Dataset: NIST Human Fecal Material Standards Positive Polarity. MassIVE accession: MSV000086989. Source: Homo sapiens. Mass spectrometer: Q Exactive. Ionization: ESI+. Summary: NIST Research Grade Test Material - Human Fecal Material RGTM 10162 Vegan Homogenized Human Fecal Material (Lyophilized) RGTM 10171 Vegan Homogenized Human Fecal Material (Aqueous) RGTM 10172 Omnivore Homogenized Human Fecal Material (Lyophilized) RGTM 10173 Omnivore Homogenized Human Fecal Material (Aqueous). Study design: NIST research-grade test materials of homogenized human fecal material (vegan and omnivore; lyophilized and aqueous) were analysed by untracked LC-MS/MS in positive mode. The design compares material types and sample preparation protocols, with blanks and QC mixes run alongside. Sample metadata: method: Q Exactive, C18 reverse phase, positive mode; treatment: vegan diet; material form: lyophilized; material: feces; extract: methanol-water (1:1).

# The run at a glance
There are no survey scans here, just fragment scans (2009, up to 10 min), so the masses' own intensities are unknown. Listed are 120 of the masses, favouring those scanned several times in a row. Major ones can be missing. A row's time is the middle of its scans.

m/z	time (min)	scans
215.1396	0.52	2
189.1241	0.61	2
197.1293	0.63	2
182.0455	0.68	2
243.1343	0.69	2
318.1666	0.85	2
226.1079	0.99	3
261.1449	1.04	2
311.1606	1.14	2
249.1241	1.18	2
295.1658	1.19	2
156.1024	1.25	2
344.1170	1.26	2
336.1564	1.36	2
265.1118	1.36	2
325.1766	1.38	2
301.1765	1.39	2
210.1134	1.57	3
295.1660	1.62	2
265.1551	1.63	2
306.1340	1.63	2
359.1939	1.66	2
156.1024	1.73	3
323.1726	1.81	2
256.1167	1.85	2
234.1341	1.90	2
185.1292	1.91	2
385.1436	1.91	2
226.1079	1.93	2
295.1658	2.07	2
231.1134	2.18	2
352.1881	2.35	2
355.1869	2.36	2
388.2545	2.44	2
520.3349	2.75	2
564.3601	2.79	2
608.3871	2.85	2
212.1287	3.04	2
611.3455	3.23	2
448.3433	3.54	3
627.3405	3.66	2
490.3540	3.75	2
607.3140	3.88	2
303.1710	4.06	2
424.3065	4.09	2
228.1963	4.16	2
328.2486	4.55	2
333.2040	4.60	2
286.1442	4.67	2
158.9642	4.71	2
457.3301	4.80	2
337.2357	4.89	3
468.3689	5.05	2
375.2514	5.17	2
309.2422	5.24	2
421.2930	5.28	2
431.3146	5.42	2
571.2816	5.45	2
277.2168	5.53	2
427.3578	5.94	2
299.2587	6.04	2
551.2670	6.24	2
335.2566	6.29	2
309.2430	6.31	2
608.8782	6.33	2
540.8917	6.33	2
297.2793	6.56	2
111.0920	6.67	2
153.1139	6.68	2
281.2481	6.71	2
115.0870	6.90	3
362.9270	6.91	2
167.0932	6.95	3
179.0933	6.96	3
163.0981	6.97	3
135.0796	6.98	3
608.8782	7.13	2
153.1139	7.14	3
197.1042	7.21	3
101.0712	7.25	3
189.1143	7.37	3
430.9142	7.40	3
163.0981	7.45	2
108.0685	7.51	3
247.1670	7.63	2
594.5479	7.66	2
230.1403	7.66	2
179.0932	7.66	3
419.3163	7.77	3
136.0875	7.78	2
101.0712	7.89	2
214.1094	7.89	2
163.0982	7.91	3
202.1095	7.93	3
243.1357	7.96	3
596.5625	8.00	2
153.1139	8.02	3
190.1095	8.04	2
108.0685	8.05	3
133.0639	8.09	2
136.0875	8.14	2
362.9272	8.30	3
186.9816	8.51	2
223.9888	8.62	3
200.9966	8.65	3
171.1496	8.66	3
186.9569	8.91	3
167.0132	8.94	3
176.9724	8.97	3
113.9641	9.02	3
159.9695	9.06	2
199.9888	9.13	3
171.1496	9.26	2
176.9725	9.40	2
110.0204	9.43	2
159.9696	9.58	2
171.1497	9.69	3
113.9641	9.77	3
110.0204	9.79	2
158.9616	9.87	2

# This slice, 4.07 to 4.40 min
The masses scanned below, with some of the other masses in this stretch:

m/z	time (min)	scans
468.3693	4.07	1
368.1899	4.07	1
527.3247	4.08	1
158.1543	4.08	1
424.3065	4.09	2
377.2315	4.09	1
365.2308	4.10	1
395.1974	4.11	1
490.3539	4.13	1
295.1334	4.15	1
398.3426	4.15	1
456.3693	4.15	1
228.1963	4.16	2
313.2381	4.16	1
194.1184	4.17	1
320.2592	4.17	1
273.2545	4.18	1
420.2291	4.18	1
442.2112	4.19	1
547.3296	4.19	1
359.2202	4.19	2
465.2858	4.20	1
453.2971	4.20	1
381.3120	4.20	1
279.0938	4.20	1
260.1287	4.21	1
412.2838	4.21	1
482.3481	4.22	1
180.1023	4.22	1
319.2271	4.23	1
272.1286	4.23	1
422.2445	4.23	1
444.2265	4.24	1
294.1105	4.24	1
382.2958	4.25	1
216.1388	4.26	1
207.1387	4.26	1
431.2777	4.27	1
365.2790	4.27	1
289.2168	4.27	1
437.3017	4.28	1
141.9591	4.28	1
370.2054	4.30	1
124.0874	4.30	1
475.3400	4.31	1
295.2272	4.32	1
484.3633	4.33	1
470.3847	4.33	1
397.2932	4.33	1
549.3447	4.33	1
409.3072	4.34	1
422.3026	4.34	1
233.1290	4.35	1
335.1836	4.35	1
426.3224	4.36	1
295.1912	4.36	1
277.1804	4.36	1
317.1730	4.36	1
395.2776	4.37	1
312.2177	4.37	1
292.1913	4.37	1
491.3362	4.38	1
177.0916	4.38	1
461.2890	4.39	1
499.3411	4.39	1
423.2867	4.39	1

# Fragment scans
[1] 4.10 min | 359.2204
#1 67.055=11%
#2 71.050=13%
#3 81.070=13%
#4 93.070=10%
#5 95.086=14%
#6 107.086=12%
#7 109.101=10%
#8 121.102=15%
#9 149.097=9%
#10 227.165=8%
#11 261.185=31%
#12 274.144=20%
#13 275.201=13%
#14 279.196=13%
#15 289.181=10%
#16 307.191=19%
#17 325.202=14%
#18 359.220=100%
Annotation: C20H32NaO4+; most likely C20H32O4 as [M+Na]+. No structure assigned. Confidence 0.74.
Assigned peaks:
  67.055 C5H7+
  71.050 C4H7O+
  81.070 C6H9+
  93.070 C7H9+
  95.086 C7H11+
  107.086 C8H11+
  109.101 C8H13+
  121.102 C9H13+
  149.097 C10H13O+
  227.165 C13H23O3+ (C7H9NaO lost)
  261.185 C17H25O2+ (C3H7NaO2 lost)
  275.201 C18H27O2+ (C2H5NaO2 lost)
  279.196 C17H27O3+ (C3H5NaO lost)
  289.181 C18H25O3+
  307.191 C18H27O4+ (C2H5Na lost)
  359.220 C20H32NaO4+ precursor

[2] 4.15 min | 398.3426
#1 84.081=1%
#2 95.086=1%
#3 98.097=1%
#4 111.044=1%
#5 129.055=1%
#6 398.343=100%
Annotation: Tentatively Solanidine, CC1CCC2C(C)C3C(CC4C5CC=C6CC(O)CCC6(C)C5CCC43C)N2C1 or a related isomer (C27H43NO, [M+H]+). Confidence 0.52.
Possible structures for C27H43NO [M+H]+ (probability):
  Solanidine, CC1CCC2C(C)C3C(CC4C5CC=C6CC(O)CCC6(C)C5CCC43C)N2C1: 0.41
  CC1=C2CC3C(CCC4CCCCC43C)C2CCC2(C1)CC1NCC(C)CC1O2: 0.17
  CC1=C2CC3C(CCC4CCCCC43C)C2CCC12OC1CC(C)CNC1C2C: 0.09
  CC1CCC2C(C)C3C(CC4C5CCC6=CC(O)CCC6(C)C5CCC43C)N2C1: 0.04
  none of these: 0.29
Assigned peaks:
  84.081 C5H10N+
  95.086 C7H11+
  98.097 C6H12N+
  398.343 C27H44NO+ precursor

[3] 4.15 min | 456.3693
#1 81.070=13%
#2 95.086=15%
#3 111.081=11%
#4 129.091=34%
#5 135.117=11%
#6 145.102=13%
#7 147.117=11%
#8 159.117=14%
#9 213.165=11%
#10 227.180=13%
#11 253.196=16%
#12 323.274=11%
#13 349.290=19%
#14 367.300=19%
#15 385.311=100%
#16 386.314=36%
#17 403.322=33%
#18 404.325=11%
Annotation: Tentatively CC(O)C(O)CCC(C)C1CCC2C3C(O)CC4CC(O)CCC4(C)C3CC(O)C12C or a related isomer (C26H46O5, [M+NH4]+). Confidence 0.52.
Possible structures for C26H46O5 [M+NH4]+ (probability):
  CC(O)C(O)CCC(C)C1CCC2C3C(O)CC4CC(O)CCC4(C)C3CC(O)C12C: 0.22
  CC(CCC(O)CCO)C1CCC2C3C(O)CC4CC(O)CCC4(C)C3CC(O)C12C: 0.13
  none of these: 0.65
Assigned peaks:
  81.070 C6H9+
  95.086 C7H11+
  111.081 C7H11O+
  129.091 C7H13O2+
  135.117 C10H15+
  145.102 C11H13+
  147.117 C11H15+
  159.117 C12H15+
  213.165 C16H21+
  227.180 C17H23+
  323.274 C24H35+
  367.300 C26H39O+
  385.311 C26H41O2+
  403.322 C26H43O3+ (2 H2O + NH3 lost)

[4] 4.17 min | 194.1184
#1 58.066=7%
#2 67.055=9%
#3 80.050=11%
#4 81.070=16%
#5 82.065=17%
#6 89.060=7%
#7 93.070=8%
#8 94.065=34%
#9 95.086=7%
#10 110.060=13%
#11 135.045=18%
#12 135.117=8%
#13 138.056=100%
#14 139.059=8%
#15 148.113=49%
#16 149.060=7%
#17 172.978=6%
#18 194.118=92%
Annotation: C11H16NO2+; most likely C11H15NO2 as [M+H]+. No structure assigned. Confidence 0.73.
Assigned peaks:
  58.066 C3H8N+ (C8H8O2 lost)
  67.055 C5H7+ (C6H9NO2 lost)
  80.050 C5H6N+ (C6H10O2 lost)
  81.070 C6H9+ (C5H7NO2 lost)
  82.065 C5H8N+ (C6H8O2 lost)
  93.070 C7H9+ (C4H7NO2 lost)
  94.065 C6H8N+ (C5H8O2 lost)
  95.086 C7H11+ (C4H5NO2 lost)
  110.060 C6H8NO+ (C5H8O lost)
  135.045 C8H7O2+ (C3H9N lost)
  135.117 C10H15+ (CHNO2 lost)
  138.056 C7H8NO2+ (C4H8 lost)
  148.113 C10H14N+ (CH2O2 lost)
  149.060 C9H9O2+ (C2H7N lost)
  194.118 C11H16NO2+ precursor

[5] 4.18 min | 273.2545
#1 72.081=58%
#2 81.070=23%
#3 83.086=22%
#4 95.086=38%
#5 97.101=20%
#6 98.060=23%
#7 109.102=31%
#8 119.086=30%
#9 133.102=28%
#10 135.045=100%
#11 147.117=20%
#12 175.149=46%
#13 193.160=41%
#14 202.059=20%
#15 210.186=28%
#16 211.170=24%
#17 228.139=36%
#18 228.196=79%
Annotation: Tentative composition C15H33N2O2+. A better scan would help confirm this. Confidence 0.68.
Assigned peaks:
  72.081 C4H10N+
  81.070 C6H9+
  83.086 C6H11+ (C9H22N2O2 lost)
  95.086 C7H11+
  97.101 C7H13+ (C8H20N2O2 lost)
  98.060 C5H8NO+
  109.102 C8H13+
  119.086 C9H11+
  133.102 C10H13+
  147.117 C11H15+
  210.186 C13H24NO+
  228.196 C13H26NO2+ (C2H7N lost)

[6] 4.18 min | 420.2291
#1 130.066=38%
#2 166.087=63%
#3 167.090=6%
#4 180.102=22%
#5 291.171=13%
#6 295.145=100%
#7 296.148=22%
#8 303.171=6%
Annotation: Tentative composition C25H30N3O3+. Confidence 0.61.
Assigned peaks:
  130.066 C9H8N+
  166.087 C9H12NO2+
  180.102 C10H14NO2+
  291.171 C16H23N2O3+ (C9H7N lost)
  295.145 C18H19N2O2+ (C7H11NO lost)
  303.171 C17H23N2O3+ (C8H7N lost)

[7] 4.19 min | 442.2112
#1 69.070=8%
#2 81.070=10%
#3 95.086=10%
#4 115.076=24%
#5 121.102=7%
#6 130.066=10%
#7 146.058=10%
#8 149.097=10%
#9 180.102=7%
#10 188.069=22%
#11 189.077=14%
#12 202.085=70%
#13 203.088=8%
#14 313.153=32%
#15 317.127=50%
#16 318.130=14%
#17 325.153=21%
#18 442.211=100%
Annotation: C25H29N3NaO3+; most likely C25H29N3O3 as [M+Na]+. No structure assigned. Confidence 0.85.
Assigned peaks:
  69.070 C5H9+
  81.070 C6H9+
  95.086 C7H11+
  115.076 C6H11O2+
  121.102 C9H13+
  130.066 C9H8N+
  146.058 C7H9NNaO+
  149.097 C10H13O+
  180.102 C10H14NO2+
  188.069 C9H11NNaO2+
  189.077 C9H12NNaO2+•
  202.085 C10H13NNaO2+
  313.153 C16H22N2NaO3+ (C9H7N lost)
  317.127 C18H18N2NaO2+ (C7H11NO lost)
  325.153 C17H22N2NaO3+ (C8H7N lost)
  442.211 C25H29N3NaO3+ precursor

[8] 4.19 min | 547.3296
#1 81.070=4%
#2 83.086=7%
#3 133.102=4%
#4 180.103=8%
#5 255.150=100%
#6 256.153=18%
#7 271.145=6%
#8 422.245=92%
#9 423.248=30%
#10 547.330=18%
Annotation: C32H43N4O4+; most likely C32H42N4O4 as [M+H]+. No structure assigned. Confidence 0.77.
Assigned peaks:
  81.070 C6H9+
  83.086 C6H11+
  133.102 C10H13+
  180.103 C10H14NO2+
  255.150 C16H19N2O+
  271.145 C16H19N2O2+
  422.245 C25H32N3O3+ (C7H11NO lost)
  547.330 C32H43N4O4+ precursor

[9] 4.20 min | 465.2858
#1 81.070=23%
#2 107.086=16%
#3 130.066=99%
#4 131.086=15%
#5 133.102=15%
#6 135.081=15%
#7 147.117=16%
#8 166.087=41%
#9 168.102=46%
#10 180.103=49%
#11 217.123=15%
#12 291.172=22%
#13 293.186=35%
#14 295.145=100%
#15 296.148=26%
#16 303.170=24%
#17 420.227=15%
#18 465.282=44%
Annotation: Losses from the precursor: C2H7N to 420.227. Low-mass fragments fit 147.117 C11H15+, 135.081 C9H11O+, 133.102 C10H13+, 131.086 C10H11+, 130.066 C9H8N+, 107.086 C8H11+, 81.070 C6H9+.

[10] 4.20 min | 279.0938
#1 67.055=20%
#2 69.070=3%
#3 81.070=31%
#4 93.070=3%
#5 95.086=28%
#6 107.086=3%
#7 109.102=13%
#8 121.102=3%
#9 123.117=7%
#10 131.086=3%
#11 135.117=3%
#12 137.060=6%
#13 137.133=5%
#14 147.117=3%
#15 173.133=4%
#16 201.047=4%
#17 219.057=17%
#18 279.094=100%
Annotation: The ion is C18H16OP+.

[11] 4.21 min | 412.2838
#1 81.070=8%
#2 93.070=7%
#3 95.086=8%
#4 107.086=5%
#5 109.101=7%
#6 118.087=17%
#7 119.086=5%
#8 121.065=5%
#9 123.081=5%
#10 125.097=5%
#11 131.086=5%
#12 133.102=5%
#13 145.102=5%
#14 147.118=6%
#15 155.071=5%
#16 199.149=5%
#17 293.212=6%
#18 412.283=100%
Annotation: Formula candidates: C19H43NO6P+, score 0.61. If right, neutral C19H42NO6P, [M+H]+. Under C19H43NO6P+: fragment formulas: 293.212 C18H29O3+, 199.149 C15H19+, 155.071 C8H11O3+, 147.118 C11H15+, 145.102 C11H13+, 133.102 C10H13+, 131.086 C10H11+, 125.097 C8H13O+, 123.081 C8H11O+, 121.065 C8H9O+, 119.086 C9H11+, 118.087 C5H12NO2+, 109.101 C8H13+, 107.086 C8H11+, 95.086 C7H11+, 93.070 C7H9+, 81.070 C6H9+.

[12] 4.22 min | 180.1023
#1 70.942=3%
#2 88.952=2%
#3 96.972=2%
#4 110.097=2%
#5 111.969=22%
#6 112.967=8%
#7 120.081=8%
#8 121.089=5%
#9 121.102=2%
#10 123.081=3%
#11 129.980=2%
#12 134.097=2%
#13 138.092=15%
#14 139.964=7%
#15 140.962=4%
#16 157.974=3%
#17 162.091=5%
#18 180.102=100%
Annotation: The ion is C10H14NO2+.

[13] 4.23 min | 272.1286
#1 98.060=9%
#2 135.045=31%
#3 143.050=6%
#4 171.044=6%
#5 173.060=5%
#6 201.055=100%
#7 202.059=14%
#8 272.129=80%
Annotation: Neutral formula C16H17NO3 ([M+H]+); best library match Piperyline, SMILES O=C(C=CC=Cc1ccc2c(c1)OCO2)N1CCCC1.
Assigned peaks:
  98.060 C5H8NO+ (piece *C(=O)N1CCCC1)
  135.045 C8H7O2+ (C8H11NO lost)
  143.050 C10H7O+ (C6H11NO2 lost)
  171.044 C11H7O2+ (C5H11NO lost)
  173.060 C11H9O2+ (piece *C=CC=Cc1ccc2c(c1)OCO2)
  201.055 C12H9O3+ (piece *C(=O)C=CC=Cc1ccc2c(c1)OCO2)
  272.129 C16H18NO3+ precursor

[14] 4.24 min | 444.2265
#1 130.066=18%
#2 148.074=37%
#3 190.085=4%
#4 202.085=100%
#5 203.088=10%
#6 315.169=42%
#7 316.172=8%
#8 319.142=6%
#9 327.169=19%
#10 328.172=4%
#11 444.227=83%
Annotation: Tentative composition C25H31N3NaO3+. Confidence 0.89.
Assigned peaks:
  130.066 C9H8N+
  148.074 C7H11NNaO+
  190.085 C9H13NNaO2+
  202.085 C10H13NNaO2+
  315.169 C16H24N2NaO3+ (C9H7N lost)
  319.142 C18H20N2NaO2+ (C7H11NO lost)
  327.169 C17H24N2NaO3+ (C8H7N lost)
  444.227 C25H31N3NaO3+ precursor

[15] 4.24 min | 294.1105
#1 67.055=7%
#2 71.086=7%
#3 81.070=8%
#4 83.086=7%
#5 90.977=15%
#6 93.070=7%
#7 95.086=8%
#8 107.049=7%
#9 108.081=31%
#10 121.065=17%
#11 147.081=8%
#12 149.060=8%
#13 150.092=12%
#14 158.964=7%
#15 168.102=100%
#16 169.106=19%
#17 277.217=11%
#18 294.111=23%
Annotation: Comes out with scan 13, and the two masses fit one molecule, C16H17NO3, as [M+H]+ there and [M+Na]+ here. Without that clue: Low-mass fragments fit 150.092 C9H12NO+, 121.065 C8H9O+, 108.081 C7H10N+, 107.049 C7H7O+, 95.086 C7H11+, 93.070 C7H9+, 83.086 C6H11+, 81.070 C6H9+, 71.086 C5H11+, 67.055 C5H7+. Formula candidates: C11H21NO6P+, score 0.31.

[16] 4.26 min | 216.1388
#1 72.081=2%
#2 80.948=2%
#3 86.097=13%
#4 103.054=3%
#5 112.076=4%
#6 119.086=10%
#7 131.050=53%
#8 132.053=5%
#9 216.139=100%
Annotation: [M+H]+ of C14H17NO; best candidate, uncertain: N-Cinnamoylpiperidine, O=C(C=Cc1ccccc1)N1CCCCC1. Confidence 0.68. Likely class: Cinnamic acids and derivatives.
Possible structures for C14H17NO [M+H]+ (probability):
  N-Cinnamoylpiperidine, O=C(C=Cc1ccccc1)N1CCCCC1: 0.68
  none of these: 0.32
Assigned peaks:
  72.081 C4H10N+ (C10H8O lost)
  86.097 C5H12N+ (C9H6O lost)
  103.054 C8H7+ (C6H11NO lost)
  112.076 C6H10NO+ (C8H8 lost)
  119.086 C9H11+ (C5H7NO lost)
  131.050 C9H7O+ (C5H11N lost)
  216.139 C14H18NO+ precursor

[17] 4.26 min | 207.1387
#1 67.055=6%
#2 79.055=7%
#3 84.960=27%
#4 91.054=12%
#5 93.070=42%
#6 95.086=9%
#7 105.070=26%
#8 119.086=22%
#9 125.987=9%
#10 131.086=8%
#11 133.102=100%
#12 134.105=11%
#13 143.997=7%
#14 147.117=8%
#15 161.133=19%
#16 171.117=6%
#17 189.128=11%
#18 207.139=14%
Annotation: The ion is C13H19O2+. A better scan would help confirm this. Confidence 0.94.
Assigned peaks:
  67.055 C5H7+ (C8H12O2 lost)
  79.055 C6H7+ (C7H12O2 lost)
  91.054 C7H7+ (C6H12O2 lost)
  93.070 C7H9+ (C6H10O2 lost)
  95.086 C7H11+ (C6H8O2 lost)
  105.070 C8H9+ (C5H10O2 lost)
  119.086 C9H11+ (C4H8O2 lost)
  131.086 C10H11+ (C3H8O2 lost)
  133.102 C10H13+ (C3H6O2 lost)
  147.117 C11H15+ (C2H4O2 lost)
  161.133 C12H17+ (CH2O2 lost)
  171.117 C13H15+ (2 H2O lost)
  189.128 C13H17O+ (H2O lost)
  207.139 C13H19O2+ precursor

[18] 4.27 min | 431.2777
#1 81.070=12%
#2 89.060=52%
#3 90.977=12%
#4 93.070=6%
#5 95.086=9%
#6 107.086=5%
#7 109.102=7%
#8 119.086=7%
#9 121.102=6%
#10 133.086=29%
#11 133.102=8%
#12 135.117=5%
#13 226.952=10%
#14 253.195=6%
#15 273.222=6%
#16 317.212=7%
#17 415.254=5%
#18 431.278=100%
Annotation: C24H40NaO5+; most likely C24H40O5 as [M+Na]+. No structure assigned. Confidence 0.74.
Possible structures for C24H40O5 [M+Na]+ (probability):
  Muricholic acid, CC(CCC(=O)O)C1CCC2C3C(O)C(O)C4CC(O)CCC4(C)C3CCC12C: 0.08
  none of these: 0.92
Assigned peaks:
  81.070 C6H9+
  93.070 C7H9+
  95.086 C7H11+
  107.086 C8H11+
  109.102 C8H13+
  119.086 C9H11+
  121.102 C9H13+
  133.102 C10H13+
  135.117 C10H15+
  273.222 C19H29O+ (C5H11NaO4 lost)
  317.212 C20H29O3+
  431.278 C24H40NaO5+ precursor

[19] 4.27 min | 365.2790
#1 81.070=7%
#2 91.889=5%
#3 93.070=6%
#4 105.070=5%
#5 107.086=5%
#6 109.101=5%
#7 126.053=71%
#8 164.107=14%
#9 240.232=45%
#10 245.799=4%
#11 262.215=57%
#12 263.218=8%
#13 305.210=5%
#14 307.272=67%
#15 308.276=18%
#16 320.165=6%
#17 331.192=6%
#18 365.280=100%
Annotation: [M+Na]+ of C19H38N2O3; probably Lauramidopropyl betaine, CCCCCCCCCCCC(=O)NCCC[N+](C)(C)CC(=O)[O-] or a near isomer. Confidence 0.89.
Assigned peaks:
  81.070 C6H9+
  93.070 C7H9+
  105.070 C8H9+
  107.086 C8H11+
  109.101 C8H13+
  126.053 C4H9NNaO2+
  164.107 C10H14NO+
  240.232 C15H30NO+ (C4H8NNaO2 lost)
  262.215 C15H29NNaO+ (C4H9NO2 lost)
  305.210 C17H30NaO3+ (C2H8N2 lost)
  307.272 C17H36N2NaO+ (C2H2O2 lost)
  365.280 C19H38N2NaO3+ precursor

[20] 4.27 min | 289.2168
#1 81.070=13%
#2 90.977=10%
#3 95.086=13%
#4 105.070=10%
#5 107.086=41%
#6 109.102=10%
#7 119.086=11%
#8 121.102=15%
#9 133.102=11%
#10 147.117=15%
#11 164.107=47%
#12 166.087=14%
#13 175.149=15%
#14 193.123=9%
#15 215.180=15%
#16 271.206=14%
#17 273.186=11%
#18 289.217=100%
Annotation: The ion is C19H29O2+. Confidence 1.00.
Possible structures (probability):
  Oxandrolone, CC12COC(=O)CC1CCC1C2CCC2(C)C1CCC2(C)O as [M+H-H2O]+: 0.10
  16-alpha-hydroxyandrosterone, CC12CCC3C(CCC4CC(O)CCC43C)C1CC(O)C2=O as [M+H-H2O]+: 0.07
  CC12CCC3C(CCC4CCCCC43C)C1CC(=O)C2=O as [M+H]+: 0.07
  CC1(C)CCC2=C1CCC1C2CCC2CC(=O)OCC21C as [M+H]+: 0.04
  CC12CCCC1C1CCC3CC(=O)CC(=O)C3(C)C1CC2 as [M+H]+: 0.04
  none of these: 0.68
Assigned peaks:
  81.070 C6H9+
  95.086 C7H11+ (C12H18O2 lost)
  105.070 C8H9+ (C11H20O2 lost)
  107.086 C8H11+ (C11H18O2 lost)
  109.102 C8H13+ (C11H16O2 lost)
  119.086 C9H11+ (C10H18O2 lost)
  121.102 C9H13+ (C10H16O2 lost)
  133.102 C10H13+ (C9H16O2 lost)
  147.117 C11H15+ (C8H14O2 lost)
  175.149 C13H19+ (C6H10O2 lost)
  193.123 C12H17O2+ (C7H12 lost)
  215.180 C16H23+ (C3H6O2 lost)
  271.206 C19H27O+ (H2O lost)
  273.186 C18H25O2+ (CH4 lost)
  289.217 C19H29O2+ precursor

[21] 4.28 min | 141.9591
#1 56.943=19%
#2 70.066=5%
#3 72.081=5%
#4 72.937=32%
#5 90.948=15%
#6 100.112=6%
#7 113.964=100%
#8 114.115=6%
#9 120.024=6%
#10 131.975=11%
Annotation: Likely inorganic or metal-containing ion. Confidence 0.80.

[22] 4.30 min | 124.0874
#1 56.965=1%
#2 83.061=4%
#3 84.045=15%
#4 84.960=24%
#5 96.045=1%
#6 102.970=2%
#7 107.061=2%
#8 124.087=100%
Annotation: Tentative composition C6H10N3+. This spectrum alone may not be enough to confirm it.

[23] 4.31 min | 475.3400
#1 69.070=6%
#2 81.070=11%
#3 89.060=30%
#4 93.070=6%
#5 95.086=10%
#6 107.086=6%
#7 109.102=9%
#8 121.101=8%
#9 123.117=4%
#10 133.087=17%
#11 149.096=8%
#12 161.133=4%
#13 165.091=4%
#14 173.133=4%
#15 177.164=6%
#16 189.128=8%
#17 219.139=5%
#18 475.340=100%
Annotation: C27H48NaO5+; most likely C27H48O5 as [M+Na]+. No structure assigned. Confidence 0.76.
Assigned peaks:
  69.070 C5H9+
  81.070 C6H9+
  93.070 C7H9+
  95.086 C7H11+
  107.086 C8H11+
  109.102 C8H13+
  121.101 C9H13+
  123.117 C9H15+
  149.096 C10H13O+
  161.133 C12H17+
  165.091 C10H13O2+
  173.133 C13H17+
  177.164 C13H21+
  189.128 C13H17O+
  219.139 C14H19O2+
  475.340 C27H48NaO5+ precursor

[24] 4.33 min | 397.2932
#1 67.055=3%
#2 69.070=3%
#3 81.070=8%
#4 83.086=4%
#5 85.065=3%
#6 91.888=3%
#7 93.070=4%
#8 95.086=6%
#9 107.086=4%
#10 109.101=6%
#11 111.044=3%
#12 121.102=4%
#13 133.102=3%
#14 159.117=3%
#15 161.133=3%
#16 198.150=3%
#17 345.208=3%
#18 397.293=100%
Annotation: C21H42NaO5+; most likely C21H42O5 as [M+Na]+. No structure assigned. Another ion of the same compound would help confirm this. Confidence 0.88.
Assigned peaks:
  67.055 C5H7+
  69.070 C5H9+
  81.070 C6H9+
  83.086 C6H11+
  85.065 C5H9O+
  93.070 C7H9+
  95.086 C7H11+
  107.086 C8H11+
  109.101 C8H13+
  111.044 C6H7O2+
  121.102 C9H13+
  133.102 C10H13+
  159.117 C12H15+
  161.133 C12H17+
  397.293 C21H42NaO5+ precursor

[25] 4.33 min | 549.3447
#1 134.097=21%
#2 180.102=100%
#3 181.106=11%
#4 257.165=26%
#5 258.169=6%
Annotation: Low-mass fragments fit 134.097 C9H12N+. Formula candidates: C32H45N4O4+, score 0.30.

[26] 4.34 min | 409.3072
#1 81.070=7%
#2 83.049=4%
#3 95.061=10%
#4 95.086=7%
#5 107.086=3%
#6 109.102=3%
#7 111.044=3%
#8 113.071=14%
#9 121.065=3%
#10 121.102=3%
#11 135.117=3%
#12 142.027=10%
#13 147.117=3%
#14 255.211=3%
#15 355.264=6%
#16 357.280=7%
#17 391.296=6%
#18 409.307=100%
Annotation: Losses from the precursor: H2O to 391.296. Low-mass fragments fit 147.117 C11H15+, 135.117 C10H15+, 121.102 C9H13+, 121.065 C8H9O+, 113.071 C5H9N2O+, 111.044 C6H7O2+, 109.102 C8H13+, 107.086 C8H11+, 95.086 C7H11+, 95.061 C5H7N2+, 83.049 C5H7O+, 81.070 C6H9+.

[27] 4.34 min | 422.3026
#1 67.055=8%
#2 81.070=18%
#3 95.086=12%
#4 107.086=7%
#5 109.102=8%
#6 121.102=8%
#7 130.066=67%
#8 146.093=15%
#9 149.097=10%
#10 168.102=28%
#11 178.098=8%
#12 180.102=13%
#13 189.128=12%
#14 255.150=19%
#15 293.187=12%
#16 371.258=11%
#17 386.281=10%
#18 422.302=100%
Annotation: Tentative composition C23H40N3O4+. A better scan would help confirm this. Confidence 0.76.
Assigned peaks:
  67.055 C5H7+
  81.070 C6H9+
  95.086 C7H11+
  107.086 C8H11+
  109.102 C8H13+
  121.102 C9H13+
  130.066 C9H8N+
  146.093 C5H12N3O2+
  149.097 C10H13O+
  168.102 C9H14NO2+
  178.098 C9H12N3O+
  180.102 C10H14NO2+
  189.128 C13H17O+
  293.187 C16H25N2O3+ (C7H15NO lost)
  371.258 C22H33N3O2+•
  386.281 C23H36N3O2+ (2 H2O lost)
  422.302 C23H40N3O4+ precursor

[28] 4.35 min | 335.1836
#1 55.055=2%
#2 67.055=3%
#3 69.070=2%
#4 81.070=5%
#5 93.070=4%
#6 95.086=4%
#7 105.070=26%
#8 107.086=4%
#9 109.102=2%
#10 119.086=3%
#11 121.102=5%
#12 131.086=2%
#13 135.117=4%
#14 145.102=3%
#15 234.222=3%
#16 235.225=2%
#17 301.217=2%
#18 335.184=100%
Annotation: C17H28NaO5+; most likely C17H28O5 as [M+Na]+. No structure assigned. Confidence 0.77.
Assigned peaks:
  55.055 C4H7+
  67.055 C5H7+
  69.070 C5H9+
  81.070 C6H9+
  93.070 C7H9+
  95.086 C7H11+
  105.070 C8H9+
  107.086 C8H11+
  109.102 C8H13+
  119.086 C9H11+
  121.102 C9H13+
  131.086 C10H11+
  135.117 C10H15+
  145.102 C11H13+
  335.184 C17H28NaO5+ precursor

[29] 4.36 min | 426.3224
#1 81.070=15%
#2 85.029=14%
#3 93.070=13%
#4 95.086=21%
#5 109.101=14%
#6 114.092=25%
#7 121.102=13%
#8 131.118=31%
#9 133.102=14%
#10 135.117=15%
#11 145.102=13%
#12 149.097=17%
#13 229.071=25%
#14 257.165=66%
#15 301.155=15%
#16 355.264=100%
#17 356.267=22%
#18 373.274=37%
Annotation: Tentative composition C24H44NO5+. Confidence 0.89.
Assigned peaks:
  81.070 C6H9+
  85.029 C4H5O2+
  93.070 C7H9+
  95.086 C7H11+
  109.101 C8H13+
  121.102 C9H13+
  133.102 C10H13+
  135.117 C10H15+
  145.102 C11H13+
  149.097 C10H13O+
  355.264 C24H35O2+
  373.274 C24H37O3+ (2 H2O + NH3 lost)

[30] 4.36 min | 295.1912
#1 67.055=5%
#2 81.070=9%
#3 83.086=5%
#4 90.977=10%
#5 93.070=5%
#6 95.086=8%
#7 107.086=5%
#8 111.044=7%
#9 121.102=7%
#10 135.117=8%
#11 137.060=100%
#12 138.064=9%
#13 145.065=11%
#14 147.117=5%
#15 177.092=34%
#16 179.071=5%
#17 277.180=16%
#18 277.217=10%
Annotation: Level 3: C17H26O4 | [M+H]+ | 6-Gingerol or isomer | CCCCCC(O)CC(=O)CCc1ccc(O)c(OC)c1.
Assigned peaks:
  81.070 C6H9+
  83.086 C6H11+
  137.060 C8H9O2+ (C9H18O2 lost)
  145.065 C10H9O+
  177.092 C11H13O2+ (C6H14O2 lost)
  179.071 C10H11O3+ (C7H16O lost)

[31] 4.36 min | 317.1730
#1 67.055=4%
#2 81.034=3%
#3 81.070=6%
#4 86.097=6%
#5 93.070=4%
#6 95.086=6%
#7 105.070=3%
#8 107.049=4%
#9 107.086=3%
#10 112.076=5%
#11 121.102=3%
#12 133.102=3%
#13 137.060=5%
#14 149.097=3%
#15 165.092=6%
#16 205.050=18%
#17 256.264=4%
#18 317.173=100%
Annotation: Comes out with scan 30, and the two masses fit one molecule, C17H26O4, as [M+H]+ there and [M+Na]+ here. Without that clue: Low-mass fragments fit 149.097 C10H13O+, 137.060 C8H9O2+, 133.102 C10H13+, 121.102 C9H13+, 112.076 C6H10NO+, 107.086 C8H11+, 107.049 C7H7O+, 105.070 C8H9+, 95.086 C7H11+, 93.070 C7H9+, 86.097 C5H12N+, 81.070 C6H9+, 81.034 C5H5O+, 67.055 C5H7+.

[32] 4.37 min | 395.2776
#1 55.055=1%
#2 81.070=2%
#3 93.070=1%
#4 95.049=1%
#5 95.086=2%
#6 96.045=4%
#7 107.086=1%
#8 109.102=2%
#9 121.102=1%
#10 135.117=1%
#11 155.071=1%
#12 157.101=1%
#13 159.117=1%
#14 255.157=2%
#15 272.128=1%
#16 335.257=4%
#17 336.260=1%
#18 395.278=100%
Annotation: Tentative composition C21H40NaO5+. A better scan would help confirm this. Confidence 0.84.
Assigned peaks:
  55.055 C4H7+
  81.070 C6H9+
  93.070 C7H9+
  95.049 C6H7O+
  95.086 C7H11+
  107.086 C8H11+
  109.102 C8H13+
  121.102 C9H13+
  135.117 C10H15+
  155.071 C8H11O3+
  157.101 C12H13+
  159.117 C12H15+
  255.157 C12H24NaO4+ (C9H16O lost)
  335.257 C19H36NaO3+ (C2H4O2 lost)
  395.278 C21H40NaO5+ precursor

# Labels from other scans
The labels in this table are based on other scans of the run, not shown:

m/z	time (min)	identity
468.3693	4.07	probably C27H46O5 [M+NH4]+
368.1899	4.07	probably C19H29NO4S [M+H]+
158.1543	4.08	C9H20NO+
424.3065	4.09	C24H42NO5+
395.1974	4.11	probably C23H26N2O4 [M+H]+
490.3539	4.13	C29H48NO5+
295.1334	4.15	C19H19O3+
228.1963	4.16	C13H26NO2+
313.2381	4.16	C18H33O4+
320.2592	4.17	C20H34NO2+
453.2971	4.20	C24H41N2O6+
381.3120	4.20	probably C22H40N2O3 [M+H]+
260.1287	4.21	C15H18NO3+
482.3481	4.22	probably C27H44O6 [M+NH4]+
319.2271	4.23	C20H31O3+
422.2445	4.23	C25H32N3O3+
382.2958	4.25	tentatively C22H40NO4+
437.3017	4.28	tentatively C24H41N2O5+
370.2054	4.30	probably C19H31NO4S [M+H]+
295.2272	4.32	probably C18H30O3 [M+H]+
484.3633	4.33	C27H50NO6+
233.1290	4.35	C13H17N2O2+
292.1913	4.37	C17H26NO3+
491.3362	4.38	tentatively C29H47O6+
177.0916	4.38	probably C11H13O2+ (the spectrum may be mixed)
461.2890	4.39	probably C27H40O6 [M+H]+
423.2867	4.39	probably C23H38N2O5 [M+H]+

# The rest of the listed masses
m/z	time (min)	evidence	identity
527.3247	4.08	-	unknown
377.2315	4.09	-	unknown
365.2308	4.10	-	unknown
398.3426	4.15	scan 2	tentatively Solanidine or an isomer, C27H43NO [M+H]+
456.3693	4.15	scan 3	tentatively CC(O)C(O)CCC(C)C1CCC2C3C(O)CC4CC(O)CCC4(C)C3CC(O)C12C or an isomer, C26H46O5 [M+NH4]+
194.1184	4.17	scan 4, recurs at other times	probably C11H15NO2 [M+H]+ (perhaps background, or a peak's tail)
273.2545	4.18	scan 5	tentatively C15H33N2O2+
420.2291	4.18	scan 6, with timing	probably [M+H]+ of the molecule that gives 442.2112 (C25H29N3O3)
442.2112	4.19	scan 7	probably C25H29N3O3 [M+Na]+
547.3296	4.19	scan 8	probably C32H42N4O4 [M+H]+
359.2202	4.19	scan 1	probably C20H32O4 [M+Na]+
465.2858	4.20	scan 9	unknown
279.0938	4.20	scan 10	probably C18H16OP+
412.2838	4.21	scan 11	unknown
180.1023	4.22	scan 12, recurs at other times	probably C10H14NO2+ (perhaps background, or a peak's tail)
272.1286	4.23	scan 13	putatively Piperyline, C16H17NO3 [M+H]+
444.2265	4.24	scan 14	tentatively C25H31N3NaO3+
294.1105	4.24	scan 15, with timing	probably [M+Na]+ of the molecule that gives 272.1286 (putatively Piperyline)
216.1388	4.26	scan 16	tentatively N-Cinnamoylpiperidine, C14H17NO [M+H]+
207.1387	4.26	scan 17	probably C13H19O2+
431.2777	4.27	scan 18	probably C24H40O5 [M+Na]+
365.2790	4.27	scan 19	likely Lauramidopropyl betaine or an isomer, C19H38N2O3 [M+Na]+, usually a lab contaminant
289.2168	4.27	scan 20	C19H29O2+
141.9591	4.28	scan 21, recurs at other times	probably an inorganic or metal-containing ion (perhaps background, or a peak's tail)
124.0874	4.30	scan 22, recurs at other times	tentatively C6H10N3+ (perhaps background, or a peak's tail)
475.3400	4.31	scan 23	probably C27H48O5 [M+Na]+
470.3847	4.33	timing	probably [M+NH4]+ of the molecule that gives 475.3400 (C27H48O5)
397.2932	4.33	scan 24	probably C21H42O5 [M+Na]+
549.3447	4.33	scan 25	unknown
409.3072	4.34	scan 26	unknown
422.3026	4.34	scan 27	tentatively C23H40N3O4+
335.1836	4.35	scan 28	probably C17H28O5 [M+Na]+
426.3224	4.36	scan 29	tentatively C24H44NO5+
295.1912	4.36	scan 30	tentatively 6-Gingerol or an isomer, C17H26O4 [M+H]+
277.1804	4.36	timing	probably [M+H-H2O]+ of the molecule that gives 295.1912 (tentatively 6-Gingerol or an isomer)
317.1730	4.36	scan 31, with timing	probably [M+Na]+ of the molecule that gives 295.1912 (tentatively 6-Gingerol or an isomer)
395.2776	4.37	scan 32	tentatively C21H40NaO5+
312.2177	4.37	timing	probably [M+NH4]+ of the molecule that gives 295.1912 (tentatively 6-Gingerol or an isomer)
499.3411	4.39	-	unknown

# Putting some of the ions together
- At 4.19 min, 2 masses probably come from one molecule, C25H29N3O3: 442.2112 [M+Na]+ and 420.2291 [M+H]+.
- At 4.23 min, 2 masses probably come from one molecule, putatively Piperyline (C16H17NO3): 272.1286 [M+H]+ and 294.1105 [M+Na]+.
- At 4.31 min, 2 masses probably come from one molecule, C27H48O5: 475.3400 [M+Na]+ and 470.3847 [M+NH4]+.
- At 4.36 min, 4 masses probably come from one molecule, tentatively 6-Gingerol or an isomer (C17H26O4): 295.1912 [M+H]+, 317.1730 [M+Na]+, 312.2177 [M+NH4]+ and 277.1804 [M+H-H2O]+.